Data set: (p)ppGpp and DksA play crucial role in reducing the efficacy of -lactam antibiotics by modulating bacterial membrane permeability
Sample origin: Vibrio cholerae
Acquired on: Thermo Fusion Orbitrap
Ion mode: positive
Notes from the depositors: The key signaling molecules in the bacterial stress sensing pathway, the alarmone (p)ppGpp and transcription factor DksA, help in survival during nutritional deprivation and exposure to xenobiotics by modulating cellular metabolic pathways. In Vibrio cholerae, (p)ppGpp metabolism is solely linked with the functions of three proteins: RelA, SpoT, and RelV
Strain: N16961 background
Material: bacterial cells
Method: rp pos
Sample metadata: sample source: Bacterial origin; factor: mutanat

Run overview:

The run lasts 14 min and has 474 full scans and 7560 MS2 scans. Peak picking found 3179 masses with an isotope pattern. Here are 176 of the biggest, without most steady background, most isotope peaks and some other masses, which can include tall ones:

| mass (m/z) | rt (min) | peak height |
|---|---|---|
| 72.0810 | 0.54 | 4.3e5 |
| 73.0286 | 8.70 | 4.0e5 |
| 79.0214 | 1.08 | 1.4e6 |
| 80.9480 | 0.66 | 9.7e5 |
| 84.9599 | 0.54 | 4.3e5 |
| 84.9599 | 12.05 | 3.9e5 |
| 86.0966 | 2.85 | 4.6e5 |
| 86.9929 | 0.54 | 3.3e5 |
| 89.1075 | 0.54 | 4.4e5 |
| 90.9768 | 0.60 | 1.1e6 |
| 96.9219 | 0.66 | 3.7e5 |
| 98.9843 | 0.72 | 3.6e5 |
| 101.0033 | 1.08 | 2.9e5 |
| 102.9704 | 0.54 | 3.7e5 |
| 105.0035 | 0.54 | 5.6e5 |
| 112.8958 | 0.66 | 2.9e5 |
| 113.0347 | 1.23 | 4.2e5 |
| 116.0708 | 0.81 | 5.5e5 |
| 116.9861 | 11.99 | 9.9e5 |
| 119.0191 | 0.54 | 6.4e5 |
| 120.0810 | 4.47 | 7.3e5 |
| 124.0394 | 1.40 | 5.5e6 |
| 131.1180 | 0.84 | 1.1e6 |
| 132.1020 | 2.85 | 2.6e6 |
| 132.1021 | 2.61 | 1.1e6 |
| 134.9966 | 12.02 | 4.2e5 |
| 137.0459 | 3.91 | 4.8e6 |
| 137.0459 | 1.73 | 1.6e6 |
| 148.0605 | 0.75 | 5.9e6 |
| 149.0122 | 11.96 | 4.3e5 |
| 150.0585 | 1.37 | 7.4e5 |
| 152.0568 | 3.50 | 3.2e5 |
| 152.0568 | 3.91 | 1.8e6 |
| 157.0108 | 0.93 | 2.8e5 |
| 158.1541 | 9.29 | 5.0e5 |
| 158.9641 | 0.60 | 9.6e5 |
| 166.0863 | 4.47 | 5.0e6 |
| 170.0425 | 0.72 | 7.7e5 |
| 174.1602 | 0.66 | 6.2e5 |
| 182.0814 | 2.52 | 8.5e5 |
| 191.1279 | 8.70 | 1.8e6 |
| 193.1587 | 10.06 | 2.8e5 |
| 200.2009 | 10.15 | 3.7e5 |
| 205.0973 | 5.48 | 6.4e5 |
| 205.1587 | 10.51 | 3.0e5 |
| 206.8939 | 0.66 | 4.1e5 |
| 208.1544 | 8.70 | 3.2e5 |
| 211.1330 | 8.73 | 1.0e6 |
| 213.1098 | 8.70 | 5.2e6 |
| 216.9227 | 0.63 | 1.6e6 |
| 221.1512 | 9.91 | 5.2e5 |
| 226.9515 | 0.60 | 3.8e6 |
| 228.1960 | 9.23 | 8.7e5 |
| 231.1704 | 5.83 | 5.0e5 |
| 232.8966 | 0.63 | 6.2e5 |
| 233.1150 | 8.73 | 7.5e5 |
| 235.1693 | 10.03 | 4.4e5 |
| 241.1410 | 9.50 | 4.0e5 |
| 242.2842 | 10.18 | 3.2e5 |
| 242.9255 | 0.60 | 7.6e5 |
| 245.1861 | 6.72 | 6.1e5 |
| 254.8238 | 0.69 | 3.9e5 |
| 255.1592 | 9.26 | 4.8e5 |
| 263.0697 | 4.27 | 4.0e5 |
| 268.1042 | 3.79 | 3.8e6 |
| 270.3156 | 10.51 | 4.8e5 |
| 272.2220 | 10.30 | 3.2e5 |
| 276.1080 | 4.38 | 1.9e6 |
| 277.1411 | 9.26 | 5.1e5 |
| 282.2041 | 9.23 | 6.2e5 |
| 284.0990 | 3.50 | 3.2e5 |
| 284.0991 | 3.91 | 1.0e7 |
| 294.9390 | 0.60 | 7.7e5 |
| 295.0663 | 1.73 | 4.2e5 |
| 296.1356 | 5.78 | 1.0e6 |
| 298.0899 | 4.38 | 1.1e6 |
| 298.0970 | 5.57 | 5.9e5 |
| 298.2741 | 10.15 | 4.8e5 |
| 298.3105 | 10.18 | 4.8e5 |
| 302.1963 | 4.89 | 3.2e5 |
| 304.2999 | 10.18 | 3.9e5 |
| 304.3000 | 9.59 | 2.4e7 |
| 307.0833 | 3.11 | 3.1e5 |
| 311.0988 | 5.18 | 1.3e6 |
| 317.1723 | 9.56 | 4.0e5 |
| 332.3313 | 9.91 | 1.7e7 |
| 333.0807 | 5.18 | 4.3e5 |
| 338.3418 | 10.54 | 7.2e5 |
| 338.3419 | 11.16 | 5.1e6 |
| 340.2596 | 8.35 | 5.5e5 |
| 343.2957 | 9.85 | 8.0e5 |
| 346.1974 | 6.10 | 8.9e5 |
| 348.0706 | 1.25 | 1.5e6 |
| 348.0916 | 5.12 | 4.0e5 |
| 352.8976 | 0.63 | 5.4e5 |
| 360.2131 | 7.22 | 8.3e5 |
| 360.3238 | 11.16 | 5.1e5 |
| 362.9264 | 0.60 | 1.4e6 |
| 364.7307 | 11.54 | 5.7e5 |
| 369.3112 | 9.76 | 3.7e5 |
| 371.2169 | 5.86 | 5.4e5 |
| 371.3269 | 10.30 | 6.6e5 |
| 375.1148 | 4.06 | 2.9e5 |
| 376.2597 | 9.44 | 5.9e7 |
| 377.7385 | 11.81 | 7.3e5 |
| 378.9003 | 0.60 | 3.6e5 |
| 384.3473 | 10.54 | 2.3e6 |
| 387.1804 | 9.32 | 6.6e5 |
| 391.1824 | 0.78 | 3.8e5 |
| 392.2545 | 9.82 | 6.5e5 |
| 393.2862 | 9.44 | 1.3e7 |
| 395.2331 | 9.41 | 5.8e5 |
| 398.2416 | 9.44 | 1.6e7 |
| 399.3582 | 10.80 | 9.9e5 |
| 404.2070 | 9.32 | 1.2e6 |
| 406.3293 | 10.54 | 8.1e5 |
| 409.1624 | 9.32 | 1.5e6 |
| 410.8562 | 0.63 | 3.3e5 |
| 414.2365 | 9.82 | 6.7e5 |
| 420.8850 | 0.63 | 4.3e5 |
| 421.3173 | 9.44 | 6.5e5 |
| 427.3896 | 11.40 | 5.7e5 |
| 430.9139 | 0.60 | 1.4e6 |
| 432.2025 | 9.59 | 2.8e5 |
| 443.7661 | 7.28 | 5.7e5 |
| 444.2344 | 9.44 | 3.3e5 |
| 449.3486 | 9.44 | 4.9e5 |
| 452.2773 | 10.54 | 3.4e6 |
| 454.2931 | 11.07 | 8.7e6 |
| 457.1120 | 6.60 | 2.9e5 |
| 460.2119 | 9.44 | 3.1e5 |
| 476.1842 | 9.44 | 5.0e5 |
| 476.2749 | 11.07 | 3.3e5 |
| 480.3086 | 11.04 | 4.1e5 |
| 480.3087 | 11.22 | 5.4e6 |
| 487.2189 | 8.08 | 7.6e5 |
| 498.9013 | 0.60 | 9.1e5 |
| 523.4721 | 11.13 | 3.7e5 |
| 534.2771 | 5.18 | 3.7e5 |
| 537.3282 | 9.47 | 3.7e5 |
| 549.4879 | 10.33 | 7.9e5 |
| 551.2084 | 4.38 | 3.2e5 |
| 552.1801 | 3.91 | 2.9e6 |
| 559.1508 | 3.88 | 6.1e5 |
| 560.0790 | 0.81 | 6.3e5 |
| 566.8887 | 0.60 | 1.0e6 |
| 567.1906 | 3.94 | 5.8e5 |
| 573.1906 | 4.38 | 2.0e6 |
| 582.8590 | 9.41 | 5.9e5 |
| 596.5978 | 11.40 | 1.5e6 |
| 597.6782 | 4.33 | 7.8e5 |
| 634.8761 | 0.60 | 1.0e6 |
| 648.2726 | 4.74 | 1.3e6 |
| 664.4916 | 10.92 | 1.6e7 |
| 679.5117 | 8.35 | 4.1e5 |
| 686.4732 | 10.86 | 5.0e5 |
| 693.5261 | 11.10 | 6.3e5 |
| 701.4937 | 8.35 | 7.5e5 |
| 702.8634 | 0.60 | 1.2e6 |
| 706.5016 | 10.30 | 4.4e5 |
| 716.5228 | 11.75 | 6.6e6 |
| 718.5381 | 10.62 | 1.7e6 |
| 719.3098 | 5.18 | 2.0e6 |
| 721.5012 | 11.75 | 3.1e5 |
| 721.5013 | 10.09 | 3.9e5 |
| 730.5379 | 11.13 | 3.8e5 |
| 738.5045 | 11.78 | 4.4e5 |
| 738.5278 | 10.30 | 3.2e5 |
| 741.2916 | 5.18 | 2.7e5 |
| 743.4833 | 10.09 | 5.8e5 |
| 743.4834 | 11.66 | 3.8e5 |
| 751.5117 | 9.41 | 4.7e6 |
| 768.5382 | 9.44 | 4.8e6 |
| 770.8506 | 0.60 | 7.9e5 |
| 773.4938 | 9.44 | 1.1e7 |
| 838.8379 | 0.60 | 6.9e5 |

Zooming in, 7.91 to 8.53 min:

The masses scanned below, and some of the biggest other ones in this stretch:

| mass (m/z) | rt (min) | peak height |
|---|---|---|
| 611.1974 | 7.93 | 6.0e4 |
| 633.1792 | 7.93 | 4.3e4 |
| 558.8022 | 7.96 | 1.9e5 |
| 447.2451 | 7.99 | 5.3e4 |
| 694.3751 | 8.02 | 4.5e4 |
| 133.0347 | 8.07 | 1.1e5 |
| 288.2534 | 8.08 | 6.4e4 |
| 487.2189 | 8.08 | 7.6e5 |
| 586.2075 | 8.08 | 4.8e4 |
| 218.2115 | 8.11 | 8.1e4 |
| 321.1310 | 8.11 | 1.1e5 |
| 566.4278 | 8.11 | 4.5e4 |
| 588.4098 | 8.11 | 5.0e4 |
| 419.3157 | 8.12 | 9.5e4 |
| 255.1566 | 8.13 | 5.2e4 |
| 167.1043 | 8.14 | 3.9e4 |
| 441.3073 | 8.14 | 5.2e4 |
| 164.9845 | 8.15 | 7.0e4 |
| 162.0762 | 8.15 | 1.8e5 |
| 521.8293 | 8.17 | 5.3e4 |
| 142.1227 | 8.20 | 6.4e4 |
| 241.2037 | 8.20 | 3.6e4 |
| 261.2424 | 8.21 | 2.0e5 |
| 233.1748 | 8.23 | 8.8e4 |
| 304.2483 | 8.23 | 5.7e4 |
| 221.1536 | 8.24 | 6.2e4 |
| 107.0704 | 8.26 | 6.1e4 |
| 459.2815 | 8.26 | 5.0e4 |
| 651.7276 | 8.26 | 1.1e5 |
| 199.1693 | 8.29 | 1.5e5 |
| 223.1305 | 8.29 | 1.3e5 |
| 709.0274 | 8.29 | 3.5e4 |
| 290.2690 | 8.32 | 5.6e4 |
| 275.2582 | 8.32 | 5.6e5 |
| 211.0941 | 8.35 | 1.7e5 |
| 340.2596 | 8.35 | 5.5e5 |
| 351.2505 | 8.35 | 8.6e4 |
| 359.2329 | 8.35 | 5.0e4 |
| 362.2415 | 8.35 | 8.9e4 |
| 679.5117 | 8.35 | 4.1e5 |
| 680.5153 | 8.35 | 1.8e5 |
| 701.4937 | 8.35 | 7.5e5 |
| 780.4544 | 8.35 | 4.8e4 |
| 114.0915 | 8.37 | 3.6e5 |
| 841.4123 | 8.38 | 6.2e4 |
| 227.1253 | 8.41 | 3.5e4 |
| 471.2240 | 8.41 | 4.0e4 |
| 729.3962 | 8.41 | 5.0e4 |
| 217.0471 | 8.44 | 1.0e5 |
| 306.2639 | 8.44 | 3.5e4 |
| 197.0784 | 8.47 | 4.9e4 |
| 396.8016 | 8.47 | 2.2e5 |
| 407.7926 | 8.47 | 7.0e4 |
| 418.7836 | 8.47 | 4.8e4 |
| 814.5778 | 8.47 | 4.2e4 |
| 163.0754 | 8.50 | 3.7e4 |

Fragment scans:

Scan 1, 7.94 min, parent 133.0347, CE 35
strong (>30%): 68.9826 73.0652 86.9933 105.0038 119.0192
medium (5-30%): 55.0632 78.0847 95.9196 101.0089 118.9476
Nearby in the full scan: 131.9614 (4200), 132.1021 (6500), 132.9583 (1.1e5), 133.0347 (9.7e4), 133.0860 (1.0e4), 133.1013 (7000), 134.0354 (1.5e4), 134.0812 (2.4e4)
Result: Reads as magnesium adduct ion (MgC3H9O4+). The spectrum may be mixed.

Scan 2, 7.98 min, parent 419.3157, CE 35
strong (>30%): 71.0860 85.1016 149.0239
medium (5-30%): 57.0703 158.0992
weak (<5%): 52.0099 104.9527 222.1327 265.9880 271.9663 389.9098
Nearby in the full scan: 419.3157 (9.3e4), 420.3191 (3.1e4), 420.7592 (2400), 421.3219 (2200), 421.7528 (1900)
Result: Formula candidates: C26H43O4+ 0.85. If right, neutral C26H42O4, [M+H]+. If C26H43O4+: fragments: 149.0239 C8H5O3+, 85.1016 C6H13+, 71.0860 C5H11+, 57.0703 C4H9+. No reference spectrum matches.

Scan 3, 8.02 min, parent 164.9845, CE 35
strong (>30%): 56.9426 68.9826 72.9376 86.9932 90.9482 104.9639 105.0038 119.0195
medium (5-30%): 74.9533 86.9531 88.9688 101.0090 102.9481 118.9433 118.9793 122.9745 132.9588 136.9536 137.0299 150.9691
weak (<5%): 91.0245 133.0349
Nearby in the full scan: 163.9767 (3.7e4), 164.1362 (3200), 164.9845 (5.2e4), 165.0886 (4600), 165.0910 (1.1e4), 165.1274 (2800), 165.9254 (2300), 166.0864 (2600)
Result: Reads as inorganic or metal-containing ion.

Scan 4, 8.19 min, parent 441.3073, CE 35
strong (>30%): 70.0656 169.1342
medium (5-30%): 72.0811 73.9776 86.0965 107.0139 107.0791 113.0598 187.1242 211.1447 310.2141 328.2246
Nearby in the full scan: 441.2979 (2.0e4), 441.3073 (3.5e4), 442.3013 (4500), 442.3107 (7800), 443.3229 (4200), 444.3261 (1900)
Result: Formula candidates: C22H41N4O5+ 0.82. If right, neutral C22H40N4O5, [M+H]+. If C22H41N4O5+: peaks explained: 328.2246 C16H30N3O4+, 310.2141 C16H28N3O3+, 211.1447 C11H19N2O2+, 187.1242 C12H15N2+, 169.1342 C9H17N2O+, 113.0598 C6H9O2+, 86.0965 C5H12N+, 72.0811 C4H10N+, 70.0656 C4H8N+. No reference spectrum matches.

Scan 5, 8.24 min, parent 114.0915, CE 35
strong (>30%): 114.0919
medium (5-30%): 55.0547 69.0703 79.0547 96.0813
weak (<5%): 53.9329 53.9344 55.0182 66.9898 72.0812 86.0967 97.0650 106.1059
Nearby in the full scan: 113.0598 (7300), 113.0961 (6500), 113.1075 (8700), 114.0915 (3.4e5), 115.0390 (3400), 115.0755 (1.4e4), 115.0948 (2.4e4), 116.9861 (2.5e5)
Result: The ion is C6H12NO+.
Fragment ions:
- m/z 55.0182 C3H3O+
- m/z 55.0547 C4H7+
- m/z 69.0703 C5H9+
- m/z 72.0812 C4H10N+
- m/z 79.0547 C6H7+
- m/z 86.0967 C5H12N+
- m/z 96.0813 C6H10N+
- m/z 97.0650 C6H9O+
- m/z 114.0919 C6H12NO+ (precursor)

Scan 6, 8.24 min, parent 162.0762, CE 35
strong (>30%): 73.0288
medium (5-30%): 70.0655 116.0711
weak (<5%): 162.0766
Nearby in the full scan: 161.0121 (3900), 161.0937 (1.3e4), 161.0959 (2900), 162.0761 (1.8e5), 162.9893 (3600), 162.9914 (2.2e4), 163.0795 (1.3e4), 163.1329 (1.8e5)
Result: The ion is C6H12NO4+.
Fragment ions:
- m/z 70.0655 C4H8N+
- m/z 73.0288 C3H5O2+
- m/z 116.0711 C5H10NO2+
- m/z 162.0766 C6H12NO4+ (precursor)

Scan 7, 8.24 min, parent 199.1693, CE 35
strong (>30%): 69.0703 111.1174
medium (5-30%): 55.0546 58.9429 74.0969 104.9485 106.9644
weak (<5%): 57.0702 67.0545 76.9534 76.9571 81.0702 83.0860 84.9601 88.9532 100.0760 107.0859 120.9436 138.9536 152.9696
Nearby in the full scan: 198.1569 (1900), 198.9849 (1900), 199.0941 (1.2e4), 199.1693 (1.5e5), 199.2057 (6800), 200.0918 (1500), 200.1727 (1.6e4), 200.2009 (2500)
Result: The ion is C12H23O2+.
Fragment ions:
- m/z 55.0546 C4H7+
- m/z 69.0703 C5H9+
- m/z 83.0860 C6H11+
- m/z 111.1174 C8H15+

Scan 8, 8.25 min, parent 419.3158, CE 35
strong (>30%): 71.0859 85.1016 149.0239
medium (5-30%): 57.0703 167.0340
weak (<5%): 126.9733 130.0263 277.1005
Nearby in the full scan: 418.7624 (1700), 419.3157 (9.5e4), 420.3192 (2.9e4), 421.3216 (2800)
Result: C26H43O4+ fits the precursor's mass; [M+H]+ of C26H42O4. Structure not assigned.
Fragment ions:
- m/z 57.0703 C4H9+
- m/z 71.0859 C5H11+
- m/z 85.1016 C6H13+
- m/z 149.0239 C8H5O3+
- m/z 167.0340 C8H7O4+

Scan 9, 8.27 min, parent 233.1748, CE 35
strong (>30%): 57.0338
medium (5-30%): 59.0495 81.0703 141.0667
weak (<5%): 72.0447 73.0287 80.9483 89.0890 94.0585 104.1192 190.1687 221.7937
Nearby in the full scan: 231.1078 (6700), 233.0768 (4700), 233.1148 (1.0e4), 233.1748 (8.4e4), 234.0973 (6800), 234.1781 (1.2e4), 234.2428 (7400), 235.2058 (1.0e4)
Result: The ion is C12H25O4+.
Candidates, with the chance of each:
- C=CCOCC(C)OCC(C)OCC(C)O as [M+H]+ 0.05
- Tetrapropylene glycol, CC(O)COC(C)COC(C)COC(C)CO as [M+H-H2O]+ 0.05
- other 0.90
Fragment ions:
- m/z 57.0338 C3H5O+
- m/z 59.0495 C3H7O+
- m/z 73.0287 C3H5O2+
- m/z 81.0703 C6H9+

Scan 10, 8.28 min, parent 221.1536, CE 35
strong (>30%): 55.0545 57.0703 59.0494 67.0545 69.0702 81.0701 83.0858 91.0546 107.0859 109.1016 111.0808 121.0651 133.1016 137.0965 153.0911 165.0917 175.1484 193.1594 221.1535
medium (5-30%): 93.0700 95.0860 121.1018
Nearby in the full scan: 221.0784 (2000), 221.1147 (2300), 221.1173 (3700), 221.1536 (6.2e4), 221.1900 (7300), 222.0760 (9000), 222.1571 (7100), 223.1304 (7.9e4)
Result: The ion is C14H21O2+.
Fragment ions:
- m/z 55.0545 C4H7+
- m/z 57.0703 C4H9+
- m/z 59.0494 C3H7O+
- m/z 67.0545 C5H7+
- m/z 69.0702 C5H9+
- m/z 81.0701 C6H9+
- m/z 83.0858 C6H11+
- m/z 91.0546 C7H7+
- m/z 93.0700 C7H9+
- m/z 95.0860 C7H11+
- m/z 107.0859 C8H11+
- m/z 109.1016 C8H13+
- m/z 111.0808 C7H11O+
- m/z 121.0651 C8H9O+
- m/z 121.1018 C9H13+
- m/z 133.1016 C10H13+
- m/z 137.0965 C9H13O+
- m/z 153.0911 C9H13O2+
- m/z 165.0917 C10H13O2+
- m/z 175.1484 C13H19+
- m/z 193.1594 C13H21O+
- m/z 221.1535 C14H21O2+ (precursor)

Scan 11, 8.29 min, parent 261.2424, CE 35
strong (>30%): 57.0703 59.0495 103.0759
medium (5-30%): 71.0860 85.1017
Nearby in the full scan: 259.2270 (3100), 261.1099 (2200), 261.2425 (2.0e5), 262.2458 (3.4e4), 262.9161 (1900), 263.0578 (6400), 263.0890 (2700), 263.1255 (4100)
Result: C15H33O3+; most likely C15H32O3 as [M+H]+. No structure assigned. Likely class: Organooxygen compounds.
Candidates for C15H32O3 [M+H]+, with the chance of each:
- 1-[2-(2-methoxyethoxy)ethoxy]decane, CCCCCCCCCCOCCOCCOC 0.45
- other 0.55
Fragment ions:
- m/z 57.0703 C4H9+
- m/z 59.0495 C3H7O+
- m/z 71.0860 C5H11+
- m/z 85.1017 C6H13+
- m/z 103.0759 C5H11O2+

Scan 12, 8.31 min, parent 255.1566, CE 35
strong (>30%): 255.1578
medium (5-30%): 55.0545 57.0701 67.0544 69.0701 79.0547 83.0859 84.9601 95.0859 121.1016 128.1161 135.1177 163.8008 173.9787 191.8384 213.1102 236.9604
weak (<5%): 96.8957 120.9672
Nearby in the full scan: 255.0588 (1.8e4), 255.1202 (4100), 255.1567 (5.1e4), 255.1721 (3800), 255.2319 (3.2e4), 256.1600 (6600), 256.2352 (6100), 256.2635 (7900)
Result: The ion is C12H24NaO4+. Another ion of the same compound would help confirm this.
Fragment ions:
- m/z 55.0545 C4H7+
- m/z 57.0701 C4H9+
- m/z 67.0544 C5H7+
- m/z 69.0701 C5H9+
- m/z 79.0547 C6H7+
- m/z 83.0859 C6H11+
- m/z 95.0859 C7H11+
- m/z 121.1016 C9H13+
- m/z 135.1177 C10H15+
- m/z 213.1102 C9H18NaO4+
- m/z 255.1578 C12H24NaO4+ (precursor)

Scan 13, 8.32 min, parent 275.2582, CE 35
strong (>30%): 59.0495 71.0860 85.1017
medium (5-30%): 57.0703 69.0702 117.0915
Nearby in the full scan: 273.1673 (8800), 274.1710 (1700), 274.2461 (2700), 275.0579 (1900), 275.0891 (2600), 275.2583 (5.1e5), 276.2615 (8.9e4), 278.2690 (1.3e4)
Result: C16H35O3+; most likely C16H34O3 as [M+H]+. No structure assigned.
Candidates for C16H34O3 [M+H]+, with the chance of each:
- 1-(1-decoxypropan-2-yloxy)propan-2-ol, CCCCCCCCCCOCC(C)OCC(C)O 0.11
- CC(C)CCCC(C)CCOCC(C)OCC(C)O (in silico) 0.08
- other 0.81
Fragment ions:
- m/z 57.0703 C4H9+
- m/z 59.0495 C3H7O+
- m/z 69.0702 C5H9+
- m/z 71.0860 C5H11+
- m/z 85.1017 C6H13+
- m/z 117.0915 C6H13O2+

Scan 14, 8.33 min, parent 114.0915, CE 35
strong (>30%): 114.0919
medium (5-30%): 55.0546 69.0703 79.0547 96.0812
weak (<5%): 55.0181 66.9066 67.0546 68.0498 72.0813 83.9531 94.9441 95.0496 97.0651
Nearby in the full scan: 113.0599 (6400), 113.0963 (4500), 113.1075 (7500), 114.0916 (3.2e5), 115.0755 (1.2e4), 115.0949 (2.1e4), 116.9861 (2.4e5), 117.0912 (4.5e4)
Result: The ion is C6H12NO+.
Fragment ions:
- m/z 55.0181 C3H3O+
- m/z 55.0546 C4H7+
- m/z 67.0546 C5H7+
- m/z 68.0498 C4H6N+
- m/z 69.0703 C5H9+
- m/z 72.0813 C4H10N+
- m/z 79.0547 C6H7+
- m/z 96.0812 C6H10N+
- m/z 97.0651 C6H9O+
- m/z 114.0919 C6H12NO+ (precursor)

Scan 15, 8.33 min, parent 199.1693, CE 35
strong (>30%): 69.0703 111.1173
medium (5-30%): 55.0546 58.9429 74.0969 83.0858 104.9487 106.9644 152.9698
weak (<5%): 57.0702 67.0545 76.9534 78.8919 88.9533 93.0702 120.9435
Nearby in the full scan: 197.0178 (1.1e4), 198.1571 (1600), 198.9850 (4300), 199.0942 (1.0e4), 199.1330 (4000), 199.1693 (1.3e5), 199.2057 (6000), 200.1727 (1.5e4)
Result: The ion is C12H23O2+.
Fragment ions:
- m/z 55.0546 C4H7+
- m/z 69.0703 C5H9+
- m/z 83.0858 C6H11+
- m/z 111.1173 C8H15+

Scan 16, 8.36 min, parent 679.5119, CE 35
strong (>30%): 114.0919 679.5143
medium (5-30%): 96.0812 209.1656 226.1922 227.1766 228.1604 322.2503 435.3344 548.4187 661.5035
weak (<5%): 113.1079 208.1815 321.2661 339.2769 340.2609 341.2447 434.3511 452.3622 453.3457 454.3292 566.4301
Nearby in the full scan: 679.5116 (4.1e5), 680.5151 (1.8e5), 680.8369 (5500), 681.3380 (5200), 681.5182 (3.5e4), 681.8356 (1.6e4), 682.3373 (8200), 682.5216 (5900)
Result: Precursor loses H2O to 661.5035. Formula candidates: C36H67N6O6+ 0.78. If right, neutral C36H66N6O6, [M+H]+. If C36H67N6O6+: assigned product ions: 661.5035 C36H65N6O5+, 566.4301 C30H56N5O5+, 548.4187 C30H54N5O4+, 454.3292 C24H44N3O5+, 453.3457 C24H45N4O4+, 452.3622 C24H46N5O3+, 435.3344 C24H43N4O3+, 341.2447 C18H33N2O4+, 340.2609 C18H34N3O3+, 339.2769 C18H35N4O2+, 322.2503 C18H32N3O2+, 228.1604 C12H22NO3+, 227.1766 C12H23N2O2+, 226.1922 C12H24N3O+, 209.1656 C12H21N2O+, 208.1815 C12H22N3+, 114.0919 C6H12NO+, 113.1079 C6H13N2+, 96.0812 C6H10N+. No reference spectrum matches.

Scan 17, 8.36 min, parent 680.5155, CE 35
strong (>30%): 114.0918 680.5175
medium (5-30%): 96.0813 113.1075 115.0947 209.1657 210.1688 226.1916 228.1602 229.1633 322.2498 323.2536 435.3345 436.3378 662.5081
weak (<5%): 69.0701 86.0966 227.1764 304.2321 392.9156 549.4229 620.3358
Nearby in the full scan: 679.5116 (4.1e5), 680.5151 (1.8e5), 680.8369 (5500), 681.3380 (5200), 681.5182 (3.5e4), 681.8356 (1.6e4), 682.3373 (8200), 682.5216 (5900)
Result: Precursor loses H2O to 662.5081. Small ions: 114.0918 C6H12NO+, 113.1075 C6H13N2+, 96.0813 C6H10N+, 86.0966 C5H12N+, 69.0701 C5H9+. Formula: undetermined. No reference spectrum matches.

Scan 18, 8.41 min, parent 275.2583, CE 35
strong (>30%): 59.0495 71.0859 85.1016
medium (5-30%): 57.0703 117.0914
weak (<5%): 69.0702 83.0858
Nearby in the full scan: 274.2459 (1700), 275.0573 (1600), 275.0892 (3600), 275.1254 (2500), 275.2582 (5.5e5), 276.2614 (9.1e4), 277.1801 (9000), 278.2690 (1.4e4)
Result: C16H35O3+; most likely C16H34O3 as [M+H]+. No structure assigned.
Candidates for C16H34O3 [M+H]+, with the chance of each:
- 1-(1-decoxypropan-2-yloxy)propan-2-ol, CCCCCCCCCCOCC(C)OCC(C)O 0.11
- CC(C)CCCC(C)CCOCC(C)OCC(C)O (in silico) 0.08
- other 0.81
Fragment ions:
- m/z 57.0703 C4H9+
- m/z 59.0495 C3H7O+
- m/z 69.0702 C5H9+
- m/z 71.0859 C5H11+
- m/z 85.1016 C6H13+
- m/z 117.0914 C6H13O2+

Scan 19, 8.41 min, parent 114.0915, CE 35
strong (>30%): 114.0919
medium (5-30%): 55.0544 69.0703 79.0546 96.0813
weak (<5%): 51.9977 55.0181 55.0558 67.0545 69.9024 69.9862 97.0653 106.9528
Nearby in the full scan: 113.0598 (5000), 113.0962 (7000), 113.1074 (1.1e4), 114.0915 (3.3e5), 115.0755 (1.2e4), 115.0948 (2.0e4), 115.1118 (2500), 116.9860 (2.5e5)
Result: The ion is C6H12NO+.
Fragment ions:
- m/z 55.0181 C3H3O+
- m/z 55.0544 C4H7+
- m/z 67.0545 C5H7+
- m/z 69.0703 C5H9+
- m/z 79.0546 C6H7+
- m/z 96.0813 C6H10N+
- m/z 97.0653 C6H9O+
- m/z 114.0919 C6H12NO+ (precursor)

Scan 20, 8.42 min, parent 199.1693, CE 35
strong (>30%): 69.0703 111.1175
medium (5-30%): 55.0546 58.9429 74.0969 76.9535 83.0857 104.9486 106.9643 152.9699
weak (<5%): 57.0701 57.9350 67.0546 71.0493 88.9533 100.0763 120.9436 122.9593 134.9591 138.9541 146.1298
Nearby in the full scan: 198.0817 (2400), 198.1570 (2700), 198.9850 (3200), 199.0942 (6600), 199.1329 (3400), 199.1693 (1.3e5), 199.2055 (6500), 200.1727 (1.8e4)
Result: The ion is C12H23O2+.
Fragment ions:
- m/z 55.0546 C4H7+
- m/z 57.0701 C4H9+
- m/z 69.0703 C5H9+
- m/z 83.0857 C6H11+
- m/z 111.1175 C8H15+

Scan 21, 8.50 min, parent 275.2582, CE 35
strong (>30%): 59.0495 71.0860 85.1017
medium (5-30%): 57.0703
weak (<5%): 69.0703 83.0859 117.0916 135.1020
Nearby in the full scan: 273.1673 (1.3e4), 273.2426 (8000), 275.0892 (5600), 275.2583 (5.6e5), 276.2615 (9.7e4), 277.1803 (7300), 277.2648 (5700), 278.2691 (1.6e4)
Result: C16H35O3+; most likely C16H34O3 as [M+H]+. No structure assigned.
Candidates for C16H34O3 [M+H]+, with the chance of each:
- 1-(1-decoxypropan-2-yloxy)propan-2-ol, CCCCCCCCCCOCC(C)OCC(C)O 0.11
- CC(C)CCCC(C)CCOCC(C)OCC(C)O (in silico) 0.08
- other 0.81
Fragment ions:
- m/z 57.0703 C4H9+
- m/z 59.0495 C3H7O+
- m/z 69.0703 C5H9+
- m/z 71.0860 C5H11+
- m/z 85.1017 C6H13+
- m/z 117.0916 C6H13O2+

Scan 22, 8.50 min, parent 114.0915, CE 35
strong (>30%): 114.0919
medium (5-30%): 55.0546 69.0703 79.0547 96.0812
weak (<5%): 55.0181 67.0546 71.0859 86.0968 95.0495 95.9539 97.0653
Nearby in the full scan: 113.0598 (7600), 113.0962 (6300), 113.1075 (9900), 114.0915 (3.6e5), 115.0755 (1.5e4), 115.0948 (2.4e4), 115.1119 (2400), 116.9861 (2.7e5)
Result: The ion is C6H12NO+.
Fragment ions:
- m/z 55.0181 C3H3O+
- m/z 55.0546 C4H7+
- m/z 67.0546 C5H7+
- m/z 69.0703 C5H9+
- m/z 71.0859 C5H11+
- m/z 79.0547 C6H7+
- m/z 86.0968 C5H12N+
- m/z 96.0812 C6H10N+
- m/z 97.0653 C6H9O+
- m/z 114.0919 C6H12NO+ (precursor)

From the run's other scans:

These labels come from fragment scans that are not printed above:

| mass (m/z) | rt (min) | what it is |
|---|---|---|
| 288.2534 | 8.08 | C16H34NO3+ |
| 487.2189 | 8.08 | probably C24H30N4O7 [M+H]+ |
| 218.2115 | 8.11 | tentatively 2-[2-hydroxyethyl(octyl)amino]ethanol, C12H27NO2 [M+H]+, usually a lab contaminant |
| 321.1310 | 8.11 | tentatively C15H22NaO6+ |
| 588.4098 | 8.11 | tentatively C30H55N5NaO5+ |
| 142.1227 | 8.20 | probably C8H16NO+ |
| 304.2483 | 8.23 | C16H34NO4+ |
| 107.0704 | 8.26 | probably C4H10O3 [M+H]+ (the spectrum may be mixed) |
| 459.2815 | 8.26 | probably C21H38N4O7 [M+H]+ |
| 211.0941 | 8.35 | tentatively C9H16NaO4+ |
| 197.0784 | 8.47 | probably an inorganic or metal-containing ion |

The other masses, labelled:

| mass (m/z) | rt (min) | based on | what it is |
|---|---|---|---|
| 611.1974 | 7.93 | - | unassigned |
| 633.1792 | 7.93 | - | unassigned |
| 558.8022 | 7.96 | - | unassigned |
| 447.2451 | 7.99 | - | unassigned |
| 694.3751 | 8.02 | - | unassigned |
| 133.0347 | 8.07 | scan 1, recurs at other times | probably a magnesium adduct ion (perhaps background, or a peak's tail) |
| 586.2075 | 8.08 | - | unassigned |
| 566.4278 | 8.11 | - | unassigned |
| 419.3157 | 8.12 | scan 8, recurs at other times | probably C26H42O4 [M+H]+ (perhaps background, or a peak's tail) |
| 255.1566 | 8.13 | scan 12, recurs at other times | probably C12H24NaO4+ (perhaps background, or a peak's tail) |
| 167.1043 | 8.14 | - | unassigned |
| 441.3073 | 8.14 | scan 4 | unassigned |
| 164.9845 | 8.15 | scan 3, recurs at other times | probably an inorganic or metal-containing ion (perhaps background, or a peak's tail) |
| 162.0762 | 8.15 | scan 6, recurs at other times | C6H12NO4+ (perhaps background, or a peak's tail) |
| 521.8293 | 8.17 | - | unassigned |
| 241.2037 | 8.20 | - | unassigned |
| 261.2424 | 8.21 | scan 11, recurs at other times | probably C15H32O3 [M+H]+ (perhaps background, or a peak's tail) |
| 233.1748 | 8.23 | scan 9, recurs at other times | C12H25O4+ (perhaps background, or a peak's tail) |
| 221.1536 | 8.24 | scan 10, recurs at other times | C14H21O2+ (perhaps background, or a peak's tail) |
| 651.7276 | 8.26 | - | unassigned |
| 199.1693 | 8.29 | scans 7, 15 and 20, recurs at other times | C12H23O2+ (perhaps background, or a peak's tail) |
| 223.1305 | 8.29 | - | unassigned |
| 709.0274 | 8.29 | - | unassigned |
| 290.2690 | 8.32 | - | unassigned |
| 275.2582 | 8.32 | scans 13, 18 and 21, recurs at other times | probably C16H34O3 [M+H]+ (perhaps background, or a peak's tail) |
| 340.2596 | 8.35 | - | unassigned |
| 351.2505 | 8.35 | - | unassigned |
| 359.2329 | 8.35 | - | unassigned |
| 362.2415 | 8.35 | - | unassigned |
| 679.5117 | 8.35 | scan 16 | unassigned |
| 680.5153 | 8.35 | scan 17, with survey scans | probably an isotope peak of 679.5117 |
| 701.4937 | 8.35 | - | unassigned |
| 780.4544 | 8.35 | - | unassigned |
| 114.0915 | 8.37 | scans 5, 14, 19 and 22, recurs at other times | C6H12NO+ (perhaps background, or a peak's tail) |
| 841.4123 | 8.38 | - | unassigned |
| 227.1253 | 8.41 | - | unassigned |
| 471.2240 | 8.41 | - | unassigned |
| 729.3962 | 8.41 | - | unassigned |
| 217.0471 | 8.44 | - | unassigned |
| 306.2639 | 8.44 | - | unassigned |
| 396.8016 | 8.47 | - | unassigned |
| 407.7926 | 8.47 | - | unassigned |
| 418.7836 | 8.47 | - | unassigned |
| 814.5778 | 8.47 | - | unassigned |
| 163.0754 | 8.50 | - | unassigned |